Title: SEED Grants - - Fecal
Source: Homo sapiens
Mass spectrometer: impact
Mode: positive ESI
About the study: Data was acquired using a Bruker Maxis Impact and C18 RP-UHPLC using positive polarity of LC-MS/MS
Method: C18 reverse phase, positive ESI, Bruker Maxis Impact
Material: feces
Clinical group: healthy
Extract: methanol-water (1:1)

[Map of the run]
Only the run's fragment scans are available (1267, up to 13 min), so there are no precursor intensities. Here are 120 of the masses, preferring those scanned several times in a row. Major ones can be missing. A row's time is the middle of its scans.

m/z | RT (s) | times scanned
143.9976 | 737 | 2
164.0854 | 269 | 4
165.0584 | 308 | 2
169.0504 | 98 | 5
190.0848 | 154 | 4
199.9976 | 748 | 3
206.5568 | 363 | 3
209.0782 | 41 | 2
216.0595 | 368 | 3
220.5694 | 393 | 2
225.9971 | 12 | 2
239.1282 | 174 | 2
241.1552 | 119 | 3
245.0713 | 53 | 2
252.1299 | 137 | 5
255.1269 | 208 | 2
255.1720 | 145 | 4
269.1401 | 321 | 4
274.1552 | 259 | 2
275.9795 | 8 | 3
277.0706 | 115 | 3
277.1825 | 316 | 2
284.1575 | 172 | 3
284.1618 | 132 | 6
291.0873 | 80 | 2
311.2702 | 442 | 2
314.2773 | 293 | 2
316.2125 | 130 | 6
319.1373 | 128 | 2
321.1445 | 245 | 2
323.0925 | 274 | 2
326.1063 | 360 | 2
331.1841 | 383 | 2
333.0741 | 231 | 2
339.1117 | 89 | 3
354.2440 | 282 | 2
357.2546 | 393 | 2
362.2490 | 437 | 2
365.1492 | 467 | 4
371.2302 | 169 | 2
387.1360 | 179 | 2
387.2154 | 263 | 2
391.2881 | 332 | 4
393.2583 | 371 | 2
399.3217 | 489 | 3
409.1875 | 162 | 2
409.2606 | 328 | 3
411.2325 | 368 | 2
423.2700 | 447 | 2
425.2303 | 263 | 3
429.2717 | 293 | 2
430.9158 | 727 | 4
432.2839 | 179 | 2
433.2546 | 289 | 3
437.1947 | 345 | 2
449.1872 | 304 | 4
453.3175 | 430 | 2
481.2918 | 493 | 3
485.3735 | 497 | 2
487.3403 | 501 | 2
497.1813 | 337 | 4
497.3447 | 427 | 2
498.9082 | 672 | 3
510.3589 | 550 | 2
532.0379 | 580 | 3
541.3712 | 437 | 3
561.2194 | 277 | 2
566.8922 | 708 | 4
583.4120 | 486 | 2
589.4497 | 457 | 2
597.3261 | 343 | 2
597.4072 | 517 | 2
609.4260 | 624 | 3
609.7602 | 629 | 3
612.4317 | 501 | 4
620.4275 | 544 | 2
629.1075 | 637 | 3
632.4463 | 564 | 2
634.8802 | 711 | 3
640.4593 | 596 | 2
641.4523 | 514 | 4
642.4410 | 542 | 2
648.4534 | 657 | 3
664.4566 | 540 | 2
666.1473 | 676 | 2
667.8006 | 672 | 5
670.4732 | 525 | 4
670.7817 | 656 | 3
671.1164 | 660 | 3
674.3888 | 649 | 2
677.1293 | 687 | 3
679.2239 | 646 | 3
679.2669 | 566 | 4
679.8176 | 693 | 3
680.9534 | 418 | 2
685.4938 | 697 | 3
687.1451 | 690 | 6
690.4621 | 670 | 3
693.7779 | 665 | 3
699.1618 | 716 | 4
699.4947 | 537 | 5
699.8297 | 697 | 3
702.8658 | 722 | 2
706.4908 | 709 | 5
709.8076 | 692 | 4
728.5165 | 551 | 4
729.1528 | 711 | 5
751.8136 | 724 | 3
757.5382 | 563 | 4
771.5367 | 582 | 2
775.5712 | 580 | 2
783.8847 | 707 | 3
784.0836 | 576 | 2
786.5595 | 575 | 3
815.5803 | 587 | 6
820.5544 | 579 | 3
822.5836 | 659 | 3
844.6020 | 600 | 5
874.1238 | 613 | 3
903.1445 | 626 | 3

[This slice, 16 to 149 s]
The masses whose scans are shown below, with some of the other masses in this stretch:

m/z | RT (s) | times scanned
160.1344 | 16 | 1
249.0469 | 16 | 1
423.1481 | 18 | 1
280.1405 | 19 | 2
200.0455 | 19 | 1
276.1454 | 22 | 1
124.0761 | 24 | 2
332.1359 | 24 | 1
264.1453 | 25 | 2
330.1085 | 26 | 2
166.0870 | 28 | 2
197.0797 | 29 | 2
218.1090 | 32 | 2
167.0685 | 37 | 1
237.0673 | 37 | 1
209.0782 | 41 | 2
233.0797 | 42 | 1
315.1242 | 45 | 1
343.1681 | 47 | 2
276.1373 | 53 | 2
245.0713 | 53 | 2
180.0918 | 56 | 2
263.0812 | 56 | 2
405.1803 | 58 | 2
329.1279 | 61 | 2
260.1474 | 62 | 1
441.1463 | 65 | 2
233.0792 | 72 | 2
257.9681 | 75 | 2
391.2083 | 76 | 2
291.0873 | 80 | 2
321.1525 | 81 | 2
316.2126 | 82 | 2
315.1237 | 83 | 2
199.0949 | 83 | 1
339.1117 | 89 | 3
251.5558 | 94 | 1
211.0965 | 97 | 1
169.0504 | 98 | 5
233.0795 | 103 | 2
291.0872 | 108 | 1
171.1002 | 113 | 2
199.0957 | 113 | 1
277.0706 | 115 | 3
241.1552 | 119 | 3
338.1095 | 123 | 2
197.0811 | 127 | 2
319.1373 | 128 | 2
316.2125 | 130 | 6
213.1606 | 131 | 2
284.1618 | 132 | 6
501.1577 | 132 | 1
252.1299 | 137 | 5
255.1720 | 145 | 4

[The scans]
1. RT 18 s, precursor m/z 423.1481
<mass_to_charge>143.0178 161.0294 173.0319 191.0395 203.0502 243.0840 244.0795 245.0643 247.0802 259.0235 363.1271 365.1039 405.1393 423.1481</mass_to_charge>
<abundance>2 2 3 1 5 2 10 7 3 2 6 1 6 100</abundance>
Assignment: Losses from the precursor: H2O to 405.1393, C2H4O2 to 363.1271, C6H12O6 to 243.0840. No confident formula. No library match.

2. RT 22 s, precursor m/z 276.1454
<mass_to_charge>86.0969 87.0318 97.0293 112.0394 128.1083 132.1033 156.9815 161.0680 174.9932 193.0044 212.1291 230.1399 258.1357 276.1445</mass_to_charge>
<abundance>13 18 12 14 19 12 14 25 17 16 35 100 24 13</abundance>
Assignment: Ion formula C12H22NO6+; adduct and structure open.
Peak formulas, by exact mass: 86.0969 C5H12N+; 97.0293 C5H5O2+; 112.0394 C5H6NO2+; 128.1083 C7H14NO+; 132.1033 C6H14NO2+; 212.1291 C11H18NO3+; 230.1399 C11H20NO4+; 258.1357 C12H20NO5+; 276.1445 C12H22NO6+ (precursor)
Candidates for C12H23NO7 [M+H-H2O]+, with the chance of each: CC(C)CC(NCC(=O)C(O)C(O)C(O)CO)C(=O)O, p=17%; CC(C)CC(NC(C=O)C(O)C(O)C(O)CO)C(=O)O, p=16%; something else, p=67%

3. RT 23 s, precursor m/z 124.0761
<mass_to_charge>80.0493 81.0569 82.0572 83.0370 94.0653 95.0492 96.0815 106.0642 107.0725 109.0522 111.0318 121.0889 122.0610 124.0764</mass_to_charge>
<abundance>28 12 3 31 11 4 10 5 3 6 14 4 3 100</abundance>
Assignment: Likely formula C7H9NO ([M+H]+, ion C7H10NO+).
Peak formulas, by exact mass: 80.0493 C5H6N+; 94.0653 C6H8N+; 95.0492 C6H7O+; 96.0815 C6H10N+; 106.0642 C7H8N+; 124.0764 C7H10NO+ (precursor)

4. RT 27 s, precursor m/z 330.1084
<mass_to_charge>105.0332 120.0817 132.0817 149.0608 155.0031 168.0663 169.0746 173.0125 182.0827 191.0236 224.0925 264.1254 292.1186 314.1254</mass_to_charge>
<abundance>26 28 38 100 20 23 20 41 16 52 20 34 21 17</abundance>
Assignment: Reads as calcium adduct ion (CaC9H24NO9+).

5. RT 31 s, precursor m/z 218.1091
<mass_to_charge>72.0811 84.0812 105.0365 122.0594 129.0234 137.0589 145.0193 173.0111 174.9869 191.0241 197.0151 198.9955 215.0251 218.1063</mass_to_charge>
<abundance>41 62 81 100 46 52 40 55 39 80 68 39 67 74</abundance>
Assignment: No confident formula. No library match.

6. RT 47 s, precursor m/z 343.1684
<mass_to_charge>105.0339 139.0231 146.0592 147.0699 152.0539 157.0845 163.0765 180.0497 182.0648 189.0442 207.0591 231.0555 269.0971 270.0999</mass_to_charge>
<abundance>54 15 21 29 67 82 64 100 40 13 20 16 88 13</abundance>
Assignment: Ranked ion formulas (unconfirmed): C16H27N2O4S+, score 0.12. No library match.

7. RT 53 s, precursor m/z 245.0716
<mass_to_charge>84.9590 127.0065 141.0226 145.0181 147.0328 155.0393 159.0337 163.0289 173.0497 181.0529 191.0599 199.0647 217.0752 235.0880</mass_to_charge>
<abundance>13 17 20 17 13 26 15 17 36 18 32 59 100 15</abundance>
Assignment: Reads as metal adduct ion. This scan alone may not settle the call.

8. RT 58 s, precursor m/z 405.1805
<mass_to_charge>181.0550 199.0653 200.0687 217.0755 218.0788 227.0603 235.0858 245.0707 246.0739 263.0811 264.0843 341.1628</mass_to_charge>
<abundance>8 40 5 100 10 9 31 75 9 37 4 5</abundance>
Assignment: Ranked ion formulas (unconfirmed): C19H25N4O6+, score 0.08. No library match.

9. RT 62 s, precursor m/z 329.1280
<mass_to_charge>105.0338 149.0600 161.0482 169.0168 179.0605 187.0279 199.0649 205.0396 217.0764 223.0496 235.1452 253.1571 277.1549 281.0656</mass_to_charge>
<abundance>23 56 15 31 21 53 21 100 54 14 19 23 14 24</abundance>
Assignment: Reads as metal adduct ion.

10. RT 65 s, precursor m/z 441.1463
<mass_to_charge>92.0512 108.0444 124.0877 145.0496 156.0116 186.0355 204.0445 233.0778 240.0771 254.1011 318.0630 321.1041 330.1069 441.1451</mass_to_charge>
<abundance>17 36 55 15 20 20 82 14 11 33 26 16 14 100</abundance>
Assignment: Likely Cc1cc(C)nc(NS(=O)(=O)c2ccc(NC3OC(CO)C(O)C(O)C3O)cc2)n1 (C18H24N4O7S, [M+H]+).
Peak formulas, by exact mass: 108.0444 C6H6NO+; 124.0877 C6H10N3+ (*Nc1nc(C)cc(C)n1); 156.0116 C6H6NO2S+; 233.0778 C8H13N2O6+; 240.0771 C13H10N3O2+; 330.1069 C16H16N3O5+; 441.1451 C18H25N4O7S+ (precursor)
Candidates for C18H24N4O7S [M+H]+, with the chance of each: Cc1cc(C)nc(NS(=O)(=O)c2ccc(NC3OC(CO)C(O)C(O)C3O)cc2)n1, p=70%; something else, p=30%

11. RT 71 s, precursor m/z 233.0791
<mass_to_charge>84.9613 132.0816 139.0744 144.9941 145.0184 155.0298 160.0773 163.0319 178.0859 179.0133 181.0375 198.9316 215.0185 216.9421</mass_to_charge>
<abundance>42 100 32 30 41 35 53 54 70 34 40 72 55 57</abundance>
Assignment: Ion formula C11H14NaO4+; adduct and structure open. Another ion of the same compound would help confirm this. Much of the strong signal is not assigned to this ion.

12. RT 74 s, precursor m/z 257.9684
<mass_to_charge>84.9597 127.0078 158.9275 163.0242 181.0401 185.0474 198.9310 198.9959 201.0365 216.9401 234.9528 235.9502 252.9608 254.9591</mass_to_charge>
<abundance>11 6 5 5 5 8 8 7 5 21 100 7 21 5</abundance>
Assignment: Reads as inorganic or metal-containing ion. This scan alone may not settle the call.

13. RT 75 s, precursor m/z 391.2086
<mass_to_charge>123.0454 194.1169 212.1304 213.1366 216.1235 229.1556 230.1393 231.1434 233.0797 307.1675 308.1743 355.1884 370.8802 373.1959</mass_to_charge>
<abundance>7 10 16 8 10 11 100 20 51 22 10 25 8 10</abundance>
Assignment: Likely formula C17H30N2O8 ([M+H]+, ion C17H31N2O8+). Likely class: Carboxylic acids and derivatives.
Peak formulas, by exact mass: 123.0454 C7H7O2+; 194.1169 C11H16NO2+; 212.1304 C11H18NO3+; 216.1235 C10H18NO4+; 229.1556 C11H21N2O3+; 230.1393 C11H20NO4+; 233.0797 C8H13N2O6+; 307.1675 C16H23N2O4+; 355.1884 C17H27N2O6+; 373.1959 C17H29N2O7+
Candidates for C17H30N2O8 [M+H]+, with the chance of each: CC(C)CC(NCC(=O)C(O)C(O)C(O)CO)C(=O)N1CCCC1C(=O)O (in silico), p=16%; something else, p=84%

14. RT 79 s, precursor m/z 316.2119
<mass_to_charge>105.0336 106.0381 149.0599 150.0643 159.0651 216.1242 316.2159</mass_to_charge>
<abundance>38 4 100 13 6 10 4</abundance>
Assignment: Best ion formula, uncertain: C16H30NO5+. This scan alone may not settle the call.
Peak formulas, by exact mass: 105.0336 C7H5O+; 149.0599 C9H9O2+; 159.0651 C7H11O4+; 216.1242 C10H18NO4+; 316.2159 C16H30NO5+ (precursor)

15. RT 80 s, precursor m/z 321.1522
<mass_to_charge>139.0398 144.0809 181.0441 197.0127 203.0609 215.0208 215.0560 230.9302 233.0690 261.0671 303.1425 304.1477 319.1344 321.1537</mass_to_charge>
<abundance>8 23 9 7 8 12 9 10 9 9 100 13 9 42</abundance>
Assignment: Losses from the precursor: H2O to 303.1425. No confident formula. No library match.

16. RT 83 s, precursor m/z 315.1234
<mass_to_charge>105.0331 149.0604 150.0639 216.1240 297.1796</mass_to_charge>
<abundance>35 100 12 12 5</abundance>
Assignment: Likely Diethylene glycol dibenzoate, O=C(OCCOCCOC(=O)c1ccccc1)c1ccccc1 (C18H18O5, [M+H]+). This scan alone may not settle the call.
Peak formulas, by exact mass: 105.0331 C7H5O+ benzoyl; 149.0604 C9H9O2+ (*CCOC(=O)c1ccccc1)
Candidates for C18H18O5 [M+H]+, with the chance of each: Diethylene glycol dibenzoate, O=C(OCCOCCOC(=O)c1ccccc1)c1ccccc1, p=75%; something else, p=25%

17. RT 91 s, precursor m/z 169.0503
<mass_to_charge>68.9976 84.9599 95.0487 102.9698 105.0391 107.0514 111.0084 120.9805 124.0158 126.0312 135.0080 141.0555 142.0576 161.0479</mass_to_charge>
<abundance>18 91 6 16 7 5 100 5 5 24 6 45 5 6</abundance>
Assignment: [M+H]+ of C8H8O4; best candidate, uncertain: 2,6-Dimethoxyquinone, COC1=CC(=O)C=C(OC)C1=O.
Peak formulas, by exact mass: 68.9976 C3HO2+; 95.0487 C6H7O+; 111.0084 C5H3O3+; 141.0555 C7H9O3+
Candidates for C8H8O4 [M+H]+, with the chance of each: 2,6-Dimethoxyquinone, COC1=CC(=O)C=C(OC)C1=O, p=58%; 2,5-Dimethoxy-1,4-benzoquinone, COC1=CC(=O)C(OC)=CC1=O, p=14%; 4,5-dimethoxycyclohexa-3,5-diene-1,2-dione, COC1=CC(=O)C(=O)C=C1OC, p=5%; 3,5-dimethoxycyclohexa-3,5-diene-1,2-dione, COC1=CC(=O)C(=O)C(OC)=C1, p=4%; something else, p=19%

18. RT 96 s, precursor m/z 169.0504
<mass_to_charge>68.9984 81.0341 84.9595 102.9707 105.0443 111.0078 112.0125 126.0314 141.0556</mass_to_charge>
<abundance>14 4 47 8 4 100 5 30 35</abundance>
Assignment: [M+H]+ of C8H8O4; best candidate, uncertain: 2,6-Dimethoxyquinone, COC1=CC(=O)C=C(OC)C1=O. Likely class: Organooxygen compounds.
Peak formulas, by exact mass: 68.9984 C3HO2+; 81.0341 C5H5O+; 111.0078 C5H3O3+; 141.0556 C7H9O3+
Candidates for C8H8O4 [M+H]+, with the chance of each: 2,6-Dimethoxyquinone, COC1=CC(=O)C=C(OC)C1=O, p=59%; 2,5-Dimethoxy-1,4-benzoquinone, COC1=CC(=O)C(OC)=CC1=O, p=14%; 4,5-dimethoxycyclohexa-3,5-diene-1,2-dione, COC1=CC(=O)C(=O)C=C1OC, p=5%; 3,5-dimethoxycyclohexa-3,5-diene-1,2-dione, COC1=CC(=O)C(=O)C(OC)=C1, p=4%; something else, p=18%

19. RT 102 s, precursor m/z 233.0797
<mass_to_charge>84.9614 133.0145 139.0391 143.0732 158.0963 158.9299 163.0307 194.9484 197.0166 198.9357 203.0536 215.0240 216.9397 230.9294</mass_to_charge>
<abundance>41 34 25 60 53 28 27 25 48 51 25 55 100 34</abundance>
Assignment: Ion formula C11H14NaO4+; adduct and structure open. Another ion of the same compound would help confirm this. Much of the strong signal is not assigned to this ion.

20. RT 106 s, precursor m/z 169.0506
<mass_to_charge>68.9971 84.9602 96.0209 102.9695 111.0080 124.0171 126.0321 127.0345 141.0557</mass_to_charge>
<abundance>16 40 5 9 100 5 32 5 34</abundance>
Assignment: [M+H]+ of C8H8O4; best candidate, uncertain: 2,6-Dimethoxyquinone, COC1=CC(=O)C=C(OC)C1=O.
Peak formulas, by exact mass: 68.9971 C3HO2+; 111.0080 C5H3O3+; 141.0557 C7H9O3+
Candidates for C8H8O4 [M+H]+, with the chance of each: 2,6-Dimethoxyquinone, COC1=CC(=O)C=C(OC)C1=O, p=59%; 2,5-Dimethoxy-1,4-benzoquinone, COC1=CC(=O)C(OC)=CC1=O, p=14%; 4,5-dimethoxycyclohexa-3,5-diene-1,2-dione, COC1=CC(=O)C(=O)C=C1OC, p=5%; 3,5-dimethoxycyclohexa-3,5-diene-1,2-dione, COC1=CC(=O)C(=O)C(OC)=C1, p=4%; something else, p=18%

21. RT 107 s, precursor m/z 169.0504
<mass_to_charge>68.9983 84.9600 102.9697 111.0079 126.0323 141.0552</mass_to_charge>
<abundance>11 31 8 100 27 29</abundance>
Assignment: [M+H]+ of C8H8O4; best candidate, uncertain: 2,6-Dimethoxyquinone, COC1=CC(=O)C=C(OC)C1=O.
Peak formulas, by exact mass: 68.9983 C3HO2+; 111.0079 C5H3O3+; 141.0552 C7H9O3+
Candidates for C8H8O4 [M+H]+, with the chance of each: 2,6-Dimethoxyquinone, COC1=CC(=O)C=C(OC)C1=O, p=60%; 2,5-Dimethoxy-1,4-benzoquinone, COC1=CC(=O)C(OC)=CC1=O, p=14%; 4,5-dimethoxycyclohexa-3,5-diene-1,2-dione, COC1=CC(=O)C(=O)C=C1OC, p=5%; 3,5-dimethoxycyclohexa-3,5-diene-1,2-dione, COC1=CC(=O)C(=O)C(OC)=C1, p=4%; something else, p=17%

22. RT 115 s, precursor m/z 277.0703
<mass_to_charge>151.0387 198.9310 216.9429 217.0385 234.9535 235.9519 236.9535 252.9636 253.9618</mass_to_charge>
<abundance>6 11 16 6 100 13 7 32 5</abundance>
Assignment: Reads as inorganic or metal-containing ion.

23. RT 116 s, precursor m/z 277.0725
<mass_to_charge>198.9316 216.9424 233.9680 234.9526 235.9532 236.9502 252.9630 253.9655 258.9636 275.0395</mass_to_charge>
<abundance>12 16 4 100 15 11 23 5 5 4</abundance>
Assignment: Reads as inorganic or metal-containing ion.

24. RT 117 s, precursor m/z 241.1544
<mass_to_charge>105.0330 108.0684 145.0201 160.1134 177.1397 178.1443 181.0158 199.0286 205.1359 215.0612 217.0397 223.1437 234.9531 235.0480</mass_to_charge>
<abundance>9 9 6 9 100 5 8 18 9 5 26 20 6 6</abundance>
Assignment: Losses from the precursor: H2O to 223.1437, CH2O2 + H2O to 177.1397. Ranked ion formulas (unconfirmed): C12H21N2O3+, score 0.78. If right, neutral C12H20N2O3, [M+H]+. Assuming C12H21N2O3+: peaks explained: 223.1437 C12H19N2O2+, 205.1359 C12H17N2O+, 177.1397 C11H17N2+, 160.1134 C11H14N+, 105.0330 C7H5O+. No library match.

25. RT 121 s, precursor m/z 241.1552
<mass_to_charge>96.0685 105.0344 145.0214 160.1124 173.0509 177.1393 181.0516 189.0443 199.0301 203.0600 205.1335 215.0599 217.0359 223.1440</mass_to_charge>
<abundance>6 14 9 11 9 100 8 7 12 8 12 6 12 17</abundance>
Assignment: Losses from the precursor: H2O to 223.1440, 2 H2O to 205.1335, CH2O2 + H2O to 177.1393. Ranked ion formulas (unconfirmed): C12H21N2O3+, score 0.73. If right, neutral C12H20N2O3, [M+H]+. Assuming C12H21N2O3+: fragment formulas: 223.1440 C12H19N2O2+, 205.1335 C12H17N2O+, 177.1393 C11H17N2+, 160.1124 C11H14N+, 105.0344 C7H5O+. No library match.

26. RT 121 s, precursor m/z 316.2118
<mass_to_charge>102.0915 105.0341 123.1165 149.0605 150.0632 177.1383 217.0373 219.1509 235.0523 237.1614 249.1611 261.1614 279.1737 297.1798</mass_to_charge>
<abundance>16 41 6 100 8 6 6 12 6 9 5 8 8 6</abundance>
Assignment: Likely formula C16H29NO5 ([M+H]+, ion C16H30NO5+). This scan alone may not settle the call.
Peak formulas, by exact mass: 102.0915 C5H12NO+; 105.0341 C7H5O+; 123.1165 C9H15+; 149.0605 C9H9O2+
Candidates for C16H29NO5 [M+H]+, with the chance of each: COC(=O)CCC(=O)OCCN1C(C)(C)CC(O)CC1(C)C, p=15%; COC(=O)CCC(=O)OC1CC(C)(C)N(CCO)C(C)(C)C1 (in silico), p=4%; something else, p=81%

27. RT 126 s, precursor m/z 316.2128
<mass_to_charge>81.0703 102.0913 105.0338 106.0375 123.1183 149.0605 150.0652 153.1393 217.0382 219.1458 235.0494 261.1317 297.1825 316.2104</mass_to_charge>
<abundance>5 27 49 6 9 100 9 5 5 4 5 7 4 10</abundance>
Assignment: Best ion formula, uncertain: C16H30NO5+.
Peak formulas, by exact mass: 81.0703 C6H9+; 105.0338 C7H5O+; 123.1183 C9H15+; 149.0605 C9H9O2+; 316.2104 C16H30NO5+ (precursor)

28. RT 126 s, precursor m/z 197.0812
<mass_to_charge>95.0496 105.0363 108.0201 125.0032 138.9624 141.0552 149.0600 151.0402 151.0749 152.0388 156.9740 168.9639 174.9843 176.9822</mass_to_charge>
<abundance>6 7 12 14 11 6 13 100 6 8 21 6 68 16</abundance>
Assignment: Best ion formula, uncertain: C10H13O4+. Much of the strong signal is not assigned to this ion.

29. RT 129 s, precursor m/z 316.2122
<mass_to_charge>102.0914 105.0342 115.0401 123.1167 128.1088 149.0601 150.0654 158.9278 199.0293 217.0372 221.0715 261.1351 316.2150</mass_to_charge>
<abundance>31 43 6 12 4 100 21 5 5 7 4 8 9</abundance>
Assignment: Best ion formula, uncertain: C16H30NO5+.
Peak formulas, by exact mass: 105.0342 C7H5O+; 115.0401 C5H7O3+; 123.1167 C9H15+; 149.0601 C9H9O2+; 316.2150 C16H30NO5+ (precursor)

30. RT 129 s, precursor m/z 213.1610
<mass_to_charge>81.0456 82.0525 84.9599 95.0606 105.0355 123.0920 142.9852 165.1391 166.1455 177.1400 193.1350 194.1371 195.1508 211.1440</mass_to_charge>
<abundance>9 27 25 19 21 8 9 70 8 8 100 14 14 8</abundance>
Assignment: Likely formula C11H20N2O2 ([M+H]+, ion C11H21N2O2+).
Peak formulas, by exact mass: 81.0456 C4H5N2+; 95.0606 C5H7N2+; 105.0355 C7H5O+; 123.0920 C7H11N2+; 165.1391 C10H17N2+; 177.1400 C11H17N2+; 195.1508 C11H19N2O+

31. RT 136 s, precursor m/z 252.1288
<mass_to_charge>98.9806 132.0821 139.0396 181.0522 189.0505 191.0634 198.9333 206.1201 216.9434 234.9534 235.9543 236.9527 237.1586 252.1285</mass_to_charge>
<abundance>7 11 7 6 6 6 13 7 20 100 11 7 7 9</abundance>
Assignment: Reads as inorganic or metal-containing ion.

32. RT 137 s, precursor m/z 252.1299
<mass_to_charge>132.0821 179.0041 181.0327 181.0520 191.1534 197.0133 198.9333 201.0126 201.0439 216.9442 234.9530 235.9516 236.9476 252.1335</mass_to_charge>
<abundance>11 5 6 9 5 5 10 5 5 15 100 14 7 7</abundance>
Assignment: Reads as inorganic or metal-containing ion.

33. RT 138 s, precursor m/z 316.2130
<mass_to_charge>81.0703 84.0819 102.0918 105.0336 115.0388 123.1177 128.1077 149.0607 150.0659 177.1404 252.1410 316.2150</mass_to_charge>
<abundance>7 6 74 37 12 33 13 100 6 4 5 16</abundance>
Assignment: Likely formula C16H29NO5 ([M+H]+, ion C16H30NO5+).
Peak formulas, by exact mass: 81.0703 C6H9+; 84.0819 C5H10N+; 102.0918 C5H12NO+; 105.0336 C7H5O+; 115.0388 C5H7O3+; 123.1177 C9H15+; 128.1077 C7H14NO+; 149.0607 C9H9O2+; 316.2150 C16H30NO5+ (precursor)
Candidates for C16H29NO5 [M+H]+, with the chance of each: COC(=O)CCC(=O)OCCN1C(C)(C)CC(O)CC1(C)C, p=21%; COC(=O)CCC(=O)OC1CC(C)(C)N(CCO)C(C)(C)C1 (in silico), p=6%; something else, p=73%

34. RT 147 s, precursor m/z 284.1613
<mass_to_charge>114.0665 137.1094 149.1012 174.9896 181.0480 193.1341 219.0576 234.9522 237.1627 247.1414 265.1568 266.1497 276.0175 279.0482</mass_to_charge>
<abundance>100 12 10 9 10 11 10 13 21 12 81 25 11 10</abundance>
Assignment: Losses from the precursor: H2O to 266.1497. Low-mass fragments fit 137.1094 C8H13N2+. No confident formula. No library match.

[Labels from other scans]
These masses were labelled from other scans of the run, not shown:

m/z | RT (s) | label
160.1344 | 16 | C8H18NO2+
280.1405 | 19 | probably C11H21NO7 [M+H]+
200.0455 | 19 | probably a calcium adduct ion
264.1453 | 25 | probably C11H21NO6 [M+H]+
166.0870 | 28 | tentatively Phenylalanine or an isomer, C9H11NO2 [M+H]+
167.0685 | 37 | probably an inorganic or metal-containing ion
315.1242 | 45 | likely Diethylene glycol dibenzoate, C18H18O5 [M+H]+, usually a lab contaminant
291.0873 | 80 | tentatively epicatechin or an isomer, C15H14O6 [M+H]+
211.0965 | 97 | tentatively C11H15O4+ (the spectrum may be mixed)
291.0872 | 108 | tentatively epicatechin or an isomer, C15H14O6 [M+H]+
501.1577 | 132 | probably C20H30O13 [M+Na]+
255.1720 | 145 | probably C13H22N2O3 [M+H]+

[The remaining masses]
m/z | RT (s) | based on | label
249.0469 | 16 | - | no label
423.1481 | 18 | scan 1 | no label
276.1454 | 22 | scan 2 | C12H22NO6+
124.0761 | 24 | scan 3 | probably C7H9NO [M+H]+
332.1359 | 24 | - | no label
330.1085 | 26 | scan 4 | probably a calcium adduct ion
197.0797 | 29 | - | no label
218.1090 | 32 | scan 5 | no label
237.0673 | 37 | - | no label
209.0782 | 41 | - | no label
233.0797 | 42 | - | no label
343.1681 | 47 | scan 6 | no label
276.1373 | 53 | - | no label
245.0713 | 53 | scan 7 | probably a metal adduct ion
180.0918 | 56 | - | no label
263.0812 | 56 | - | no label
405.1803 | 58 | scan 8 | no label
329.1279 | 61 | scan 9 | probably a metal adduct ion
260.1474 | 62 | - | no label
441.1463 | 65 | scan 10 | likely Cc1cc(C)nc(NS(=O)(=O)c2ccc(NC3OC(CO)C(O)C(O)C3O)cc2)n1, C18H24N4O7S [M+H]+
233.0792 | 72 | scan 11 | probably C11H14NaO4+ (the spectrum may be mixed)
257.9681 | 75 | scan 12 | probably an inorganic or metal-containing ion
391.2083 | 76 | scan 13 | probably C17H30N2O8 [M+H]+
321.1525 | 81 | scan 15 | no label
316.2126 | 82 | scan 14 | tentatively C16H30NO5+
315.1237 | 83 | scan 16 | likely Diethylene glycol dibenzoate, C18H18O5 [M+H]+, usually a lab contaminant
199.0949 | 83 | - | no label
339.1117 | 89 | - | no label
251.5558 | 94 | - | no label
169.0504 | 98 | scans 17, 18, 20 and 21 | tentatively 2,6-Dimethoxyquinone, C8H8O4 [M+H]+
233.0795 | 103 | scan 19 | probably C11H14NaO4+ (the spectrum may be mixed)
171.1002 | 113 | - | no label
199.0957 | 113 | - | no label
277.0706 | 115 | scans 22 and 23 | probably an inorganic or metal-containing ion
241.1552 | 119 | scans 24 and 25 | no label
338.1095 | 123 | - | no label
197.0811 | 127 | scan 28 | tentatively C10H13O4+ (the spectrum may be mixed)
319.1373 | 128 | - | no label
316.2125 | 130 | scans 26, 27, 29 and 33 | probably C16H29NO5 [M+H]+
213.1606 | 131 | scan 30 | probably C11H20N2O2 [M+H]+
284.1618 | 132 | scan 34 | no label
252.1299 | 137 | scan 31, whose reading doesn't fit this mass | no label